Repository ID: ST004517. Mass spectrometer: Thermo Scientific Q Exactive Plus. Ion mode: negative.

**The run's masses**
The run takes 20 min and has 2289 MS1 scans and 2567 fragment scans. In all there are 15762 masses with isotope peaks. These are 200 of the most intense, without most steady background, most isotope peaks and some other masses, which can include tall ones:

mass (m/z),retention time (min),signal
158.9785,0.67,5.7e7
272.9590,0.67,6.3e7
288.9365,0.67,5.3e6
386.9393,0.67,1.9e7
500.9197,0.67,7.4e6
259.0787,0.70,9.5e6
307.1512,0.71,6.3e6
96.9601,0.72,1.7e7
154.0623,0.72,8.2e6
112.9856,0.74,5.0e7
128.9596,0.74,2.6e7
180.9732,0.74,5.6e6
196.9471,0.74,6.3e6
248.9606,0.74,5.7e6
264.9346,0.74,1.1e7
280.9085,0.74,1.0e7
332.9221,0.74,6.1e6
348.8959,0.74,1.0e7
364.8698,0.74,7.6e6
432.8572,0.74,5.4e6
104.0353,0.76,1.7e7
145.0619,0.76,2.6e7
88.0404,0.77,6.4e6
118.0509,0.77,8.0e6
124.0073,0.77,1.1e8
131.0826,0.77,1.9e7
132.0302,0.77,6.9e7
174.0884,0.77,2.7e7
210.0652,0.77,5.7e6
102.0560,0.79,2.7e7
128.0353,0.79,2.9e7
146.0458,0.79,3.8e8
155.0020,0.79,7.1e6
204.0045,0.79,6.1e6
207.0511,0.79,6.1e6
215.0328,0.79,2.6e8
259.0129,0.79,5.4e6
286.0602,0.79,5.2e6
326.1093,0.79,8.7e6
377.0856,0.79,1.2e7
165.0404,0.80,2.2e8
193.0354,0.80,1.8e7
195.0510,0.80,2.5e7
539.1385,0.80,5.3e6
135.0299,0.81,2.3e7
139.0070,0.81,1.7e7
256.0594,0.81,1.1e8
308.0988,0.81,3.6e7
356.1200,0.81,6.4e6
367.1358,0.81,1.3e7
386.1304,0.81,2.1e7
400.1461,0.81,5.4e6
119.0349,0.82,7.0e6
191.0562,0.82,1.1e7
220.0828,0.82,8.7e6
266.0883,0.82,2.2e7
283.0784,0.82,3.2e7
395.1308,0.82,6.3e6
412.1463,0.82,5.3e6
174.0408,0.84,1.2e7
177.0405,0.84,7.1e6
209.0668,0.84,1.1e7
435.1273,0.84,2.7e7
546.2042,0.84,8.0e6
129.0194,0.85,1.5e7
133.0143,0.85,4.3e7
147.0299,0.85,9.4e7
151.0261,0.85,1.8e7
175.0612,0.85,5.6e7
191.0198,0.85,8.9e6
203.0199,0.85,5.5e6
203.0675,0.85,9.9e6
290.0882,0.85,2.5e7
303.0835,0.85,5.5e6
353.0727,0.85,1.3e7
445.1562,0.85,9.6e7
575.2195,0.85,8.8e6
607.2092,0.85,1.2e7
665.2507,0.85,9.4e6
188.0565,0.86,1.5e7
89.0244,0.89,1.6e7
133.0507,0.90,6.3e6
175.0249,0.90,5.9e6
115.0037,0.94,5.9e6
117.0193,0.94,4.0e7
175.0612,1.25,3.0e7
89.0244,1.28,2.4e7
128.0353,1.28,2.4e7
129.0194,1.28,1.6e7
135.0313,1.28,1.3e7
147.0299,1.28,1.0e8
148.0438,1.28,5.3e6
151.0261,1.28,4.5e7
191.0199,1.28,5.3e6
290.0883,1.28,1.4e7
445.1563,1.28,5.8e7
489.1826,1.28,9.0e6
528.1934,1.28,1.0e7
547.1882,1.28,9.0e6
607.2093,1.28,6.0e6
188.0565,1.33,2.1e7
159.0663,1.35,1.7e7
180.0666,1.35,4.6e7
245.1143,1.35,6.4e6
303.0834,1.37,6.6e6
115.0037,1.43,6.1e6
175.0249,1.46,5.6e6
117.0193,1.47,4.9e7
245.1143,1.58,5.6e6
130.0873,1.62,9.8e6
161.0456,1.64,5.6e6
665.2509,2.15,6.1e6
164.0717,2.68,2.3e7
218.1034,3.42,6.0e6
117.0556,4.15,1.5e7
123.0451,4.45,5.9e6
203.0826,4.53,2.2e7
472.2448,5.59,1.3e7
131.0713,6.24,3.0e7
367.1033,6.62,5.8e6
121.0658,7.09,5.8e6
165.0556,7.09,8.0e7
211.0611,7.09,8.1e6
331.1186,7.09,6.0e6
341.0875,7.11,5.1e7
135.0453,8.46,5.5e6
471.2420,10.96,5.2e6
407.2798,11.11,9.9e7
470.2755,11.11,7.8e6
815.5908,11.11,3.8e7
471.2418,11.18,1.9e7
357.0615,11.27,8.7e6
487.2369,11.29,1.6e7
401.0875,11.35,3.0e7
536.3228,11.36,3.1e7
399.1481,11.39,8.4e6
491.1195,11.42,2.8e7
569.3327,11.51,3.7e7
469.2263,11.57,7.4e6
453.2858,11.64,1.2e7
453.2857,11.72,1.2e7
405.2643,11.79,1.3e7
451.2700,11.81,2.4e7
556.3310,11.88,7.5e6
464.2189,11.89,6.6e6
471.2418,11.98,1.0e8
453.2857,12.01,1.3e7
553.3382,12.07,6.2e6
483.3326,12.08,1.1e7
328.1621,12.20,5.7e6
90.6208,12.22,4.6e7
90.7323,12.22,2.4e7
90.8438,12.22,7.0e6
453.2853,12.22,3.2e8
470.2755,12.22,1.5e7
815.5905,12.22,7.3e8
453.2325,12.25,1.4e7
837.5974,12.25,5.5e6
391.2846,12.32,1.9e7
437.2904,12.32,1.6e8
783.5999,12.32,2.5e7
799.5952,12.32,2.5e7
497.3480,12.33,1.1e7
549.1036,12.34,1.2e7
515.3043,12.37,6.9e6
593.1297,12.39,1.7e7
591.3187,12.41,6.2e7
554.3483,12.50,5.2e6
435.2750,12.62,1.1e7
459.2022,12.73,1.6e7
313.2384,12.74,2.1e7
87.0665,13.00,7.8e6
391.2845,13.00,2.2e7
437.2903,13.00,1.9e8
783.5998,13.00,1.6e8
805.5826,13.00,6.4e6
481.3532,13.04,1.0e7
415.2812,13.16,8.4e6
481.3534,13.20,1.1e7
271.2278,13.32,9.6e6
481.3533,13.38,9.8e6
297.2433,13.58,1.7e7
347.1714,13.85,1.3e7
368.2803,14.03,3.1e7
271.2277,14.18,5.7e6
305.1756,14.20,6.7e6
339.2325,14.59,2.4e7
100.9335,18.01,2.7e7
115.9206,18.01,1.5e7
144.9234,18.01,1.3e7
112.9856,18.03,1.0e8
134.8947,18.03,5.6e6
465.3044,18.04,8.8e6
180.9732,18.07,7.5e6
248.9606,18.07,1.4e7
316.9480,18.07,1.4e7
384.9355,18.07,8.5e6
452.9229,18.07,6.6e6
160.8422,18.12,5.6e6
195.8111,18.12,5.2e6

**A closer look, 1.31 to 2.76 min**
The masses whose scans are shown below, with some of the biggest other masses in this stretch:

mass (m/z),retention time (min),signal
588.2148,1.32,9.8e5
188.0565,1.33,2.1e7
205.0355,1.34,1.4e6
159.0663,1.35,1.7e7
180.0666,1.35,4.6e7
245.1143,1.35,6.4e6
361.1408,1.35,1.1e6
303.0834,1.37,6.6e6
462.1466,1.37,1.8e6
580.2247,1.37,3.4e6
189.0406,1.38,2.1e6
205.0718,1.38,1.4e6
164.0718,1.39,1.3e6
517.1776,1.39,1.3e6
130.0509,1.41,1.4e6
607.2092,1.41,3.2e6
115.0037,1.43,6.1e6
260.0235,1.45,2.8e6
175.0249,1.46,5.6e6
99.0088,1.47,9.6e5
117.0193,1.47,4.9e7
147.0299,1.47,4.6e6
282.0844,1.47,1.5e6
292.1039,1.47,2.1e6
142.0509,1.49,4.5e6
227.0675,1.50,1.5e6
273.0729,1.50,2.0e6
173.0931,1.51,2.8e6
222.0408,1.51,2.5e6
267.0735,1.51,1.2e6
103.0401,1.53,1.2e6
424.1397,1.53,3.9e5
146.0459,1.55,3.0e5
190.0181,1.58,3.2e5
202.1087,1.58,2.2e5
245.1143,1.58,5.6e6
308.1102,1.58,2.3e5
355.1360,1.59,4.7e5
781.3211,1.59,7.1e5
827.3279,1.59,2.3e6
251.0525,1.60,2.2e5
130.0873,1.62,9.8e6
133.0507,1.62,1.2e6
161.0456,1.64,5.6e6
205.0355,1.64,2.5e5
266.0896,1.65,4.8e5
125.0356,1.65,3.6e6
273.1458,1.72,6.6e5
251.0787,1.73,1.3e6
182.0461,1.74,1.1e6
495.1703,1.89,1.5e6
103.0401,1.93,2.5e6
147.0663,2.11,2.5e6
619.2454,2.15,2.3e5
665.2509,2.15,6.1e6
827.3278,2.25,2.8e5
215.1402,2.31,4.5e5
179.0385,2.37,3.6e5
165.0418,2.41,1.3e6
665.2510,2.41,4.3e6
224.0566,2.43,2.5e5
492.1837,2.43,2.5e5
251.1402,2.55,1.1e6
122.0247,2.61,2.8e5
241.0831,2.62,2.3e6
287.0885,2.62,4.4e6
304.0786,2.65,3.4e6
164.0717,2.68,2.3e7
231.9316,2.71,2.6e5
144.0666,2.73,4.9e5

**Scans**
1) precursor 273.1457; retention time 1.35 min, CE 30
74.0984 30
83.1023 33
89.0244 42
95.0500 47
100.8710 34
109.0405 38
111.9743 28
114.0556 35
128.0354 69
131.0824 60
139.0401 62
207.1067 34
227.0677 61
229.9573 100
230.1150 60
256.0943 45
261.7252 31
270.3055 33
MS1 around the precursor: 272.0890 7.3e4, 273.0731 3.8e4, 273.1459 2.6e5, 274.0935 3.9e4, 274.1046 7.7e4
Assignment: Composition C12H21N2O5-; not identified further. Class: Carboxylic acids and derivatives. A better scan would help confirm this.
Fragment ions: 139.0401 C7H7O3-; 131.0824 C5H11N2O2-; 128.0354 C5H6NO3-; 114.0556 C5H8NO2-; 109.0405 C5H5N2O-; 95.0500 C6H7O-; 89.0244 C3H5O3-; 74.0984 C4H12N-

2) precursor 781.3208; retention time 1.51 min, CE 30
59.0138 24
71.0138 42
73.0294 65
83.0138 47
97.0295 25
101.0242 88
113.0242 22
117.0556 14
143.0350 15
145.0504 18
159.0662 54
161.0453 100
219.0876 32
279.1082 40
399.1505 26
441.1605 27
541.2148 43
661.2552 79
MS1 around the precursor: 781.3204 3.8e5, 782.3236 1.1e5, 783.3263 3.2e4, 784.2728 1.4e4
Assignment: Formula: undetermined. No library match.

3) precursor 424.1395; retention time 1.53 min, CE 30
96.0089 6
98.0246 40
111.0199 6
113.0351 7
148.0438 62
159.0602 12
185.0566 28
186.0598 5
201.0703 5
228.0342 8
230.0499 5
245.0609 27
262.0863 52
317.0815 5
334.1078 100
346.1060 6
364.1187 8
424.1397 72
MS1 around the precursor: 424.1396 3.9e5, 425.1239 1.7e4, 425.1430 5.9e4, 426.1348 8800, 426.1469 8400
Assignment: Ion C15H26N3O9S-, likely [M-H]- of C15H27N3O9S; structure open. Class: Carboxylic acids and derivatives.
Possible structures for C15H27N3O9S [M-H]- (probability): CSCCC(NC(=O)C(CC(N)=O)NCC(=O)C(O)C(O)C(O)CO)C(=O)O (in silico) (0.18); something else (0.82)
Fragment ions: 424.1397 C15H26N3O9S- (precursor); 364.1187 C13H22N3O7S- loss of C2H4O2; 334.1078 C12H20N3O6S- loss of C3H6O3; 317.0815 C12H17N2O6S-; 262.0863 C9H16N3O4S-; 230.0499 C9H12NO4S-; 228.0342 C9H10NO4S-; 201.0703 C8H13N2O2S-; 185.0566 C7H9N2O4-; 159.0602 C6H11N2OS-; 148.0438 C5H10NO2S-; 113.0351 C4H5N2O2-; 111.0199 C4H3N2O2-; 98.0246 C4H4NO2-; 96.0089 C4H2NO2-

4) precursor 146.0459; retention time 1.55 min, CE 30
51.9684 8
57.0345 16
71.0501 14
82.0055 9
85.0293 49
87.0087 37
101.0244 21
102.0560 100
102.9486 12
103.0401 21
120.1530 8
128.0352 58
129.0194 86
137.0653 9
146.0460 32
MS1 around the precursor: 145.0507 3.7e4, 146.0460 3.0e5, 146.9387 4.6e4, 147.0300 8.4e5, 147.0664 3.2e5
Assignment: Composition C5H8NO4-; not identified further. Class: Carboxylic acids and derivatives.
Fragment ions: 146.0460 C5H8NO4- (precursor); 129.0194 C5H5O4- loss of NH3; 128.0352 C5H6NO3- loss of H2O; 103.0401 C4H7O3- loss of HNCO; 102.0560 C4H8NO2- loss of CO2; 101.0244 C4H5O3- loss of CH3NO; 87.0087 C3H3O3- loss of C2H5NO; 85.0293 C4H5O2- loss of CH3NO2; 71.0501 C4H7O- loss of CHNO3; 57.0345 C3H5O- loss of C2H3NO3

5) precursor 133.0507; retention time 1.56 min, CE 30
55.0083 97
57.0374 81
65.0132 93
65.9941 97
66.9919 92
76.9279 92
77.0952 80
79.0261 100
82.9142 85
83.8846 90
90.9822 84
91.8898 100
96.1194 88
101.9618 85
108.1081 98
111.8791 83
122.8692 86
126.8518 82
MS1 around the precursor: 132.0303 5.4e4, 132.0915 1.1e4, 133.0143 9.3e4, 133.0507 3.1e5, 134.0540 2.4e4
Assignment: Ion C5H9O4-, likely [M-H]- of C5H10O4; structure open. Some main peaks are unassigned, so the spectrum may be mixed.

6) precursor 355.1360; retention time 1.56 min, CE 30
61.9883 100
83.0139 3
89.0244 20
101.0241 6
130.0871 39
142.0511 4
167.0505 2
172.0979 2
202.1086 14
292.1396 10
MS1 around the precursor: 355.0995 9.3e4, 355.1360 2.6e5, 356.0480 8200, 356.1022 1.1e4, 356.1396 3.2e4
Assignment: Formula only (level 4): ion C12H23N2O10-; adduct uncertain.
Fragment ions: 202.1086 C9H16NO4-; 130.0871 C6H12NO2-; 101.0241 C4H5O3-; 89.0244 C3H5O3-

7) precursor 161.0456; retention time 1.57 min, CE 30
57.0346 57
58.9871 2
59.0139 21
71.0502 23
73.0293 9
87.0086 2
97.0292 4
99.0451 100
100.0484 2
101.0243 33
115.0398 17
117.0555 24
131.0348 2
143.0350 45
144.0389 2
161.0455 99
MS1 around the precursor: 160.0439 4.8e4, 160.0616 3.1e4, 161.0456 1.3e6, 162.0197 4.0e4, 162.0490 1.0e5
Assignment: Composition C6H9O5-; not identified further. Class: Fatty Acyls.
Fragment ions: 161.0455 C6H9O5- (precursor); 143.0350 C6H7O4- loss of H2O; 117.0555 C5H9O3- loss of CO2; 115.0398 C5H7O3- loss of CH2O2; 101.0243 C4H5O3- loss of C2H4O2; 99.0451 C5H7O2- loss of CH2O3; 73.0293 C3H5O2- loss of C3H4O3; 71.0502 C4H7O- loss of C2H2O4; 59.0139 C2H3O2-; 57.0346 C3H5O-

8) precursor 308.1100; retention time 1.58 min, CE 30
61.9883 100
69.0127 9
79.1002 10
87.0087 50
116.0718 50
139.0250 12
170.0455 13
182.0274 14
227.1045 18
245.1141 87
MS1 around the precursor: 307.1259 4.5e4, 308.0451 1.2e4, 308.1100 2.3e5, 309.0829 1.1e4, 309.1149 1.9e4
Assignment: Tentative composition C10H18N3O8-. Class: Carboxylic acids and derivatives.
Fragment ions: 170.0455 C7H8NO4-; 139.0250 C3H7O6-; 116.0718 C5H10NO2-; 87.0087 C3H3O3-

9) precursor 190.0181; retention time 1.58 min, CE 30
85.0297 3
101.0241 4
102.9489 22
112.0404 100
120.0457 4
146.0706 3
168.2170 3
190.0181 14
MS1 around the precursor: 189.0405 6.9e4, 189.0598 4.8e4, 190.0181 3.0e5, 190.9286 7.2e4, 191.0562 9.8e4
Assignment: Ion C6H8NO4S-, likely [M-H]- of C6H9NO4S; structure open. Class: Carboxylic acids and derivatives.
Possible structures for C6H9NO4S [M-H]- (probability): 2-methyl-1,3-thiazolidine-2,4-dicarboxylic acid, CC1(C(=O)O)NC(C(=O)O)CS1 (0.14); 2-(2-oxopropanoylamino)-3-sulfanylpropanoic acid, CC(=O)C(=O)NC(CS)C(=O)O (in silico) (0.11); something else (0.75)
Fragment ions: 190.0181 C6H8NO4S- (precursor); 112.0404 C5H6NO2- loss of CH2O2S; 101.0241 C4H5O3- loss of C2H3NOS

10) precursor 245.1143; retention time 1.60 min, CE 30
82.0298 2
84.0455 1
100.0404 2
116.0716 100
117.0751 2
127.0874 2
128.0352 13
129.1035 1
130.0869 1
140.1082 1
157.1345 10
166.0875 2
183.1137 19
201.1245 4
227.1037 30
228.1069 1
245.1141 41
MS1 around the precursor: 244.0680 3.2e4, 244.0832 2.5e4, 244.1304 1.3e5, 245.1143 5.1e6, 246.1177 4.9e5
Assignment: [M-H]- of C10H18N2O5. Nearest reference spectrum Val-Glu, CC(C)C(N)C(=O)NC(CCC(=O)O)C(=O)O; the fit is partial, so an isomer is as likely. Compound class: Carboxylic acids and derivatives.
Fragment ions: 245.1141 C10H17N2O5- (precursor); 227.1037 C10H15N2O4- loss of H2O; 201.1245 C9H17N2O3- loss of CO2; 183.1137 C9H15N2O2- loss of CH2O3; 157.1345 C8H17N2O- loss of C2O4; 128.0352 C5H6NO3-; 116.0716 C5H10NO2-; 100.0404 C4H6NO2-; 84.0455 C4H6NO-

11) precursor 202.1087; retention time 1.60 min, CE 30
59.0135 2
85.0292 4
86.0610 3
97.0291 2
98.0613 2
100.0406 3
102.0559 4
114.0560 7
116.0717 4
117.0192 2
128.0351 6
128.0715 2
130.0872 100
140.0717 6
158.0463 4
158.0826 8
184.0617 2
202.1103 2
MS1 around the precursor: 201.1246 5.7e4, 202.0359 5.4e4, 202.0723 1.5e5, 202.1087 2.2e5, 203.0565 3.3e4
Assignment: Elutes with scan 6, which has this ion among its fragments, so it may be a piece formed before the scan. Going by this scan only: Ion C9H16NO4-, likely [M-H]- of C9H17NO4; structure open. Class: Carboxylic acids and derivatives.
Possible structures for C9H17NO4 [M-H]- (probability): 2-(2-carboxyethylamino)-4-methylpentanoic acid, CC(C)CC(NCCC(=O)O)C(=O)O (0.10); 2-(2-carboxyethylamino)-3-methylpentanoic acid, CCC(C)C(NCCC(=O)O)C(=O)O (0.04); something else (0.86)
Fragment ions: 202.1103 C9H16NO4- (precursor); 158.0826 C7H12NO3- loss of C2H4O; 158.0463 C6H8NO4- loss of C3H8; 140.0717 C7H10NO2- loss of C2H6O2; 130.0872 C6H12NO2- loss of C3H4O2; 128.0351 C5H6NO3- loss of C4H10O; 116.0717 C5H10NO2- loss of C4H6O2; 114.0560 C5H8NO2- loss of C4H8O2; 102.0559 C4H8NO2-

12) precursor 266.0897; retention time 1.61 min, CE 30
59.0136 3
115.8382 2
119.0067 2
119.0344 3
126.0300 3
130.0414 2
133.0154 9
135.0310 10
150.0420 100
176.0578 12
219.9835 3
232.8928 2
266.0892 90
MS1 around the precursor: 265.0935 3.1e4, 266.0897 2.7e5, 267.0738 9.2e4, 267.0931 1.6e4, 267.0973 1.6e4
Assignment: Likely 2'-Deoxyguanosine, N=c1nc(O)c2ncn(C3CC(O)C(CO)O3)c2[nH]1 (C10H13N5O4, [M-H]-). Class: Purine nucleosides.
Possible structures for C10H13N5O4 [M-H]- (probability): 2'-Deoxyguanosine, N=c1nc(O)c2ncn(C3CC(O)C(CO)O3)c2[nH]1 (0.80); something else (0.20)
Fragment ions: 266.0892 C10H12N5O4- (precursor); 176.0578 C7H6N5O- loss of C3H6O3; 150.0420 C5H4N5O- from *n1cnc2c(O)nc(=N)[nH]c21; 135.0310 C5H3N4O-

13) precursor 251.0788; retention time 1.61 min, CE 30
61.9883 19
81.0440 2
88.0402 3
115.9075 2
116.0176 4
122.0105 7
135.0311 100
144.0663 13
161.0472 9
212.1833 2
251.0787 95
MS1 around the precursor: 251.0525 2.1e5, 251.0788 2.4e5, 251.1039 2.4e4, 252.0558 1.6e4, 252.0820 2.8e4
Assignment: Composition C10H11N4O4-; not identified further. Class: Purine nucleosides.
Fragment ions: 251.0787 C10H11N4O4- (precursor); 161.0472 C7H5N4O- loss of C3H6O3; 135.0311 C5H3N4O-

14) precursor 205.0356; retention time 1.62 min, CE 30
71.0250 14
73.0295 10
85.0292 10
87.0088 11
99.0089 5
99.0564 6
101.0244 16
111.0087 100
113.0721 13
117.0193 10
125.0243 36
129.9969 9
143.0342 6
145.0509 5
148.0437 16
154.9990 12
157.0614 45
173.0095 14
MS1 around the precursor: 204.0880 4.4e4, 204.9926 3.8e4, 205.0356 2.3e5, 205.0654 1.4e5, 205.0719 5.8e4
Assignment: Composition C7H9O7-; not identified further. Class: Carboxylic acids and derivatives. A better scan would help confirm this. The spectrum may be mixed.
Fragment ions: 173.0095 C6H5O6- loss of CH4O; 143.0342 C6H7O4- loss of CH2O3; 125.0243 C6H5O3- loss of CH4O4; 117.0193 C4H5O4- loss of C3H4O3; 111.0087 C5H3O3- loss of C2H6O4; 101.0244 C4H5O3-; 99.0089 C4H3O3-; 87.0088 C3H3O3-; 85.0292 C4H5O2-; 73.0295 C3H5O2-

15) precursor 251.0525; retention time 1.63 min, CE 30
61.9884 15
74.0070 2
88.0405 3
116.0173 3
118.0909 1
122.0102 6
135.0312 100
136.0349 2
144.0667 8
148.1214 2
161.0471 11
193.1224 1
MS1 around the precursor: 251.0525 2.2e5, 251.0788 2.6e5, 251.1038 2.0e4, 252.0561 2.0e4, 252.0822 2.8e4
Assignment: Formula: undetermined. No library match. The spectrum may be mixed.

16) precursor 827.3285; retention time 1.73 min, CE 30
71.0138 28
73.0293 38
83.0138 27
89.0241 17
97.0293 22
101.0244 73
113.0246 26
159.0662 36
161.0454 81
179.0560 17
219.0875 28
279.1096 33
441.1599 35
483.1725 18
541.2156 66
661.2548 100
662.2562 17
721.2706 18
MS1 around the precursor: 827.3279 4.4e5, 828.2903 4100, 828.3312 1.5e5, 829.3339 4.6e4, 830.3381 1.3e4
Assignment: Formula: undetermined. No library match.

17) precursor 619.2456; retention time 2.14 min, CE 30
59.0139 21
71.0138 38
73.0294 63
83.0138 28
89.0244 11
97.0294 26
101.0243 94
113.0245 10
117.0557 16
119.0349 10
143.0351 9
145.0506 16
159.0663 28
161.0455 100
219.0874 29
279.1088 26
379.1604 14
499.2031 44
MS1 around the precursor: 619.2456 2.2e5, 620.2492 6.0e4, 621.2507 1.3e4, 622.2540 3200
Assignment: Ion C24H43O18-, likely [M-H]- of C24H44O18; structure open.
Fragment ions: 499.2031 C20H35O14-; 379.1604 C16H27O10-; 279.1088 C11H19O8-; 219.0874 C9H15O6-; 161.0455 C6H9O5-; 159.0663 C7H11O4-; 145.0506 C6H9O4-; 143.0351 C6H7O4-; 119.0349 C4H7O4-; 117.0557 C5H9O3-; 113.0245 C5H5O3-; 101.0243 C4H5O3-; 97.0294 C5H5O2-; 89.0244 C3H5O3-; 83.0138 C4H3O2-; 73.0294 C3H5O2-; 71.0138 C3H3O2-; 59.0139 C2H3O2-

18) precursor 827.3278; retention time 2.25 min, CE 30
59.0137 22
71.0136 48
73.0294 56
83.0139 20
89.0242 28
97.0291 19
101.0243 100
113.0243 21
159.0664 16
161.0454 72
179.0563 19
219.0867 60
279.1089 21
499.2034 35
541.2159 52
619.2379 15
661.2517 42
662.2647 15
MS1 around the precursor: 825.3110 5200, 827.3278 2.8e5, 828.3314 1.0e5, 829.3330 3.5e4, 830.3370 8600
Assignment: Formula: undetermined. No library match.

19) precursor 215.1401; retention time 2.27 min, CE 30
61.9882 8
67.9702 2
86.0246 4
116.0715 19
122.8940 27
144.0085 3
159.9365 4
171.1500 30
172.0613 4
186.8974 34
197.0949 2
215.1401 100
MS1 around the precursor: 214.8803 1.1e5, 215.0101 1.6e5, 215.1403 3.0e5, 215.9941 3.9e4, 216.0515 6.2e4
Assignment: Composition C10H19N2O3-; not identified further. The spectrum may be mixed.

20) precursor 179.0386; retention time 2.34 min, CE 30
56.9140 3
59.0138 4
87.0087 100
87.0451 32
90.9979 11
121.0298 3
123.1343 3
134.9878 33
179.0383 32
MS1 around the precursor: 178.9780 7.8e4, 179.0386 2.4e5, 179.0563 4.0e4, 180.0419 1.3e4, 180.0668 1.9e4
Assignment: Tentative composition C6H11O4S-.
Possible structures for C5H10O2S [M+HCOO]- (probability): Ethyl 3-mercaptopropionate, CCOC(=O)CCS (0.29); Ethyl (methylthio)acetate, CCOC(=O)CSC (0.04); something else (0.67)
Fragment ions: 179.0383 C6H11O4S- (precursor); 87.0451 C4H7O2- loss of C2H4O2S; 87.0087 C3H3O3- loss of C3H8OS

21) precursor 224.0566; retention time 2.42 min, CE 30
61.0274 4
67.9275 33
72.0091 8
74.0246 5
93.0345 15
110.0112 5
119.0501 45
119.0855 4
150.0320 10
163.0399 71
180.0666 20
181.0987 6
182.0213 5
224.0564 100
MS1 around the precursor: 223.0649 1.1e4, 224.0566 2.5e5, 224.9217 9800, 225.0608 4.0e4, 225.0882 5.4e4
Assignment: Tentatively 3-carboxytyrosine, NC(Cc1ccc(O)c(C(=O)O)c1)C(=O)O (C10H11NO5, [M-H]-). Class: Carboxylic acids and derivatives.
Possible structures for C10H11NO5 [M-H]- (probability): 3-carboxytyrosine, NC(Cc1ccc(O)c(C(=O)O)c1)C(=O)O (0.61); 3-[(2S)-2-amino-2-carboxyethyl]-2-hydroxybenzoic acid, NC(Cc1cccc(C(=O)O)c1O)C(=O)O (0.03); 2-[(2S)-2-amino-2-carboxyethyl]-5-hydroxybenzoic acid, NC(Cc1ccc(O)cc1C(=O)O)C(=O)O (0.03); something else (0.33)
Fragment ions: 224.0564 C10H10NO5- (precursor); 180.0666 C9H10NO3- loss of CO2; 163.0399 C9H7O3- loss of CH3NO2; 150.0320 C8H6O3-•; 119.0501 C8H7O-; 93.0345 C6H5O-; 74.0246 C2H4NO2-; 72.0091 C2H2NO2-

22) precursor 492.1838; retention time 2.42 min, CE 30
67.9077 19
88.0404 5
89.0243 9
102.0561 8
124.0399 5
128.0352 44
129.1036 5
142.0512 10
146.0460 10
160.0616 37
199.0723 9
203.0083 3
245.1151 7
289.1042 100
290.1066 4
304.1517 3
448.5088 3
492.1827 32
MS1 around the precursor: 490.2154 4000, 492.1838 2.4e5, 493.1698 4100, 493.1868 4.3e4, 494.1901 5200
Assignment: Tentatively CC(=O)NC1C(O)OC(CO)C(O)C1OC(C)C(=O)NC(C)C(=O)NC(CCC(=O)O)C(=O)O or a related isomer (C19H31N3O12, [M-H]-).
Possible structures for C19H31N3O12 [M-H]- (probability): CC(=O)NC1C(O)OC(CO)C(O)C1OC(C)C(=O)NC(C)C(=O)NC(CCC(=O)O)C(=O)O (0.13); CC(=O)N(C(C)C(=O)NC(CCC(=O)O)C(=O)O)C1OC(CO)C(O)C(OC(C)C(=O)O)C1N (0.05); something else (0.82)
Fragment ions: 492.1827 C19H30N3O12- (precursor); 289.1042 C11H17N2O7-; 245.1151 C10H17N2O5-; 199.0723 C8H11N2O4-; 160.0616 C6H10NO4-; 146.0460 C5H8NO4-; 142.0512 C6H8NO3-; 129.1036 C6H13N2O-; 128.0352 C5H6NO3-; 124.0399 C6H6NO2-; 102.0561 C4H8NO2-; 89.0243 C3H5O3-; 88.0404 C3H6NO2-

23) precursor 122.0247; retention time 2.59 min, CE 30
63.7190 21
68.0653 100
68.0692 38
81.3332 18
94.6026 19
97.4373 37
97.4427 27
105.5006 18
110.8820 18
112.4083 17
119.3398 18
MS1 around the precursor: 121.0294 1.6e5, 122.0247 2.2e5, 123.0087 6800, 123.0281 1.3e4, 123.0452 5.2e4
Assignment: Composition C6H4NO2-; not identified further. Some main peaks are unassigned, so the spectrum may be mixed.

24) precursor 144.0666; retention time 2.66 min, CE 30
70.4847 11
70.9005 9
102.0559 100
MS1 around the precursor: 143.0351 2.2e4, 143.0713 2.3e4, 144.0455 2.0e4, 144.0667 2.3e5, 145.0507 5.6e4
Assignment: Ion C6H10NO3-, likely [M-H]- of C6H11NO3; structure open. Class: Carboxylic acids and derivatives. A better scan would help confirm this.
Possible structures for C6H11NO3 [M-H]- (probability): 4-acetamidobutanoate, CC(=O)NCCCC(=O)O (0.37); 2-acetamidobutanoic acid, CCC(NC(C)=O)C(=O)O (0.12); N-acetyl-2-methylalanine, CC(=O)NC(C)(C)C(=O)O (0.07); something else (0.44)
Fragment ions: 102.0559 C4H8NO2- loss of C2H2O

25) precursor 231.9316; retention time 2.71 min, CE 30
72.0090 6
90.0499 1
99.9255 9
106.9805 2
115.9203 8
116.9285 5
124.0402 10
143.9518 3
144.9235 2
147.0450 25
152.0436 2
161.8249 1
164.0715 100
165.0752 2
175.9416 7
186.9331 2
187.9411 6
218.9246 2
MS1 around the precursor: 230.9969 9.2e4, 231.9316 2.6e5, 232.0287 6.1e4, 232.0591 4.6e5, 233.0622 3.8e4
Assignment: Formula: undetermined. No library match. The spectrum may be mixed.

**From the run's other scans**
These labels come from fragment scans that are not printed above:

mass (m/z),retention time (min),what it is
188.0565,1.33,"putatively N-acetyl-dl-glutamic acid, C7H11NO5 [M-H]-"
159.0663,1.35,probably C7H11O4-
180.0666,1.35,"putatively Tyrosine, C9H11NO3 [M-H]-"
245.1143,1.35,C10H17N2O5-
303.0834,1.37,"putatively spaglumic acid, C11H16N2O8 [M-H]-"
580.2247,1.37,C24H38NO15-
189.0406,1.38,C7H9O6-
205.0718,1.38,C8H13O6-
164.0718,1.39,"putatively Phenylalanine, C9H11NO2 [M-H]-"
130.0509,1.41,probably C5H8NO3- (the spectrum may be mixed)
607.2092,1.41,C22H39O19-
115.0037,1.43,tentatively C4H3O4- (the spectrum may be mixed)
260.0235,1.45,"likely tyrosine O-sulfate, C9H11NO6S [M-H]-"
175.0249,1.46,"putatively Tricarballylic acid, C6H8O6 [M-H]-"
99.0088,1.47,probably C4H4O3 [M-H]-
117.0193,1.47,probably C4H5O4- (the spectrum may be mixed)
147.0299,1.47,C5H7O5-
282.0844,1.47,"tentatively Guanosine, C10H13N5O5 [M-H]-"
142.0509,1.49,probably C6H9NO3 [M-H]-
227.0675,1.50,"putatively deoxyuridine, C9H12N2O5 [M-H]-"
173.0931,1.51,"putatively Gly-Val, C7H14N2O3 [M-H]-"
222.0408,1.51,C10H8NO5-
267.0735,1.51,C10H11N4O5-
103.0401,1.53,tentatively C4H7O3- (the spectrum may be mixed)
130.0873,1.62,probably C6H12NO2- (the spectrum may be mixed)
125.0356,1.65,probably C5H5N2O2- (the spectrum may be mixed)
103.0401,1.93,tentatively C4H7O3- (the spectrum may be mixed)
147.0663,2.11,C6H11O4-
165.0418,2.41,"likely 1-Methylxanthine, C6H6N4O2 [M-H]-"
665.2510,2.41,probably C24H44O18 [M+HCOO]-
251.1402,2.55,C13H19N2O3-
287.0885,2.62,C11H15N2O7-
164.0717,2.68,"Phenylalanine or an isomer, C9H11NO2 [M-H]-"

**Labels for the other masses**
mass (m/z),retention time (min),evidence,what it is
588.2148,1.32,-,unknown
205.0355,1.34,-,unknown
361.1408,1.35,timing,probably [2M-H]- of the molecule that gives 180.0666 (putatively Tyrosine)
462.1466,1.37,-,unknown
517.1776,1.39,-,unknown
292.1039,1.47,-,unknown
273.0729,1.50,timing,probably [M+HCOO]- of the molecule that gives 227.0675 (putatively deoxyuridine)
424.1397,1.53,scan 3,probably C15H27N3O9S [M-H]-
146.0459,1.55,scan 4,C5H8NO4-
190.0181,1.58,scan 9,probably C6H9NO4S [M-H]-
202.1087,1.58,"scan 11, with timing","C9H16NO4-, probably an in-source fragment of the molecule that gives 355.1360 (C12H23N2O10-)"
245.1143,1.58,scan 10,"tentatively Val-Glu or an isomer, C10H18N2O5 [M-H]-"
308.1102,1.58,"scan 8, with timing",probably [M+NO3]- of the molecule that gives 245.1143 (tentatively Val-Glu or an isomer)
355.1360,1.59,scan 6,C12H23N2O10-
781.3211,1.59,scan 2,unknown
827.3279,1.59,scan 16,unknown
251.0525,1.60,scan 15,unknown
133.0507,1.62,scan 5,probably C5H10O4 [M-H]- (the spectrum may be mixed)
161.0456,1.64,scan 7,C6H9O5-
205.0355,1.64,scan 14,probably C7H9O7- (the spectrum may be mixed)
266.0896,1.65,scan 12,"likely 2'-Deoxyguanosine, C10H13N5O4 [M-H]-"
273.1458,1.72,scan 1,probably C12H21N2O5-
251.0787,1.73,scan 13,C10H11N4O4-
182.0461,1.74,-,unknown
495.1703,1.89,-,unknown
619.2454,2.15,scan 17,probably C24H44O18 [M-H]-
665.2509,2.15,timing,probably [M+HCOO]- of the molecule that gives 619.2454 (C24H44O18)
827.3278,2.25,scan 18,unknown
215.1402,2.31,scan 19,probably C10H19N2O3- (the spectrum may be mixed)
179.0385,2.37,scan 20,tentatively C6H11O4S-
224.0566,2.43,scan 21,"tentatively 3-carboxytyrosine, C10H11NO5 [M-H]-"
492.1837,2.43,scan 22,"tentatively CC(=O)NC1C(O)OC(CO)C(O)C1OC(C)C(=O)NC(C)C(=O)NC(CCC(=O)O)C(=O)O or an isomer, C19H31N3O12 [M-H]-"
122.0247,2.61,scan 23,probably C6H4NO2- (the spectrum may be mixed)
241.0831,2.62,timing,probably [M-H]- of the molecule that gives 287.0885 (C10H14N2O5)
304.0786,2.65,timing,probably [M+NO3]- of the molecule that gives 287.0885 (C10H14N2O5)
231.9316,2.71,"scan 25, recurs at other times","unknown (perhaps background, or a peak's tail)"
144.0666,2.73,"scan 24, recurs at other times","probably C6H11NO3 [M-H]- (perhaps background, or a peak's tail)"

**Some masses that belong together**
- At 1.35 min, 2 masses probably come from one molecule, putatively Tyrosine (C9H11NO3): 180.0666 [M-H]- and 361.1408 [2M-H]-.
- At 1.50 min, 2 masses probably come from one molecule, putatively deoxyuridine (C9H12N2O5): 227.0675 [M-H]- and 273.0729 [M+HCOO]-.
- At 1.58 min, 2 masses probably come from one molecule, tentatively Val-Glu or an isomer (C10H18N2O5): 245.1143 [M-H]- and 308.1102 [M+NO3]-.
- At 2.15 min, 2 masses probably come from one molecule, C24H44O18: 619.2454 [M-H]- and 665.2509 [M+HCOO]-.
- At 2.62 min, 3 masses probably come from one molecule, C10H14N2O5: 287.0885 [M+HCOO]-, 241.0831 [M-H]- and 304.0786 [M+NO3]-.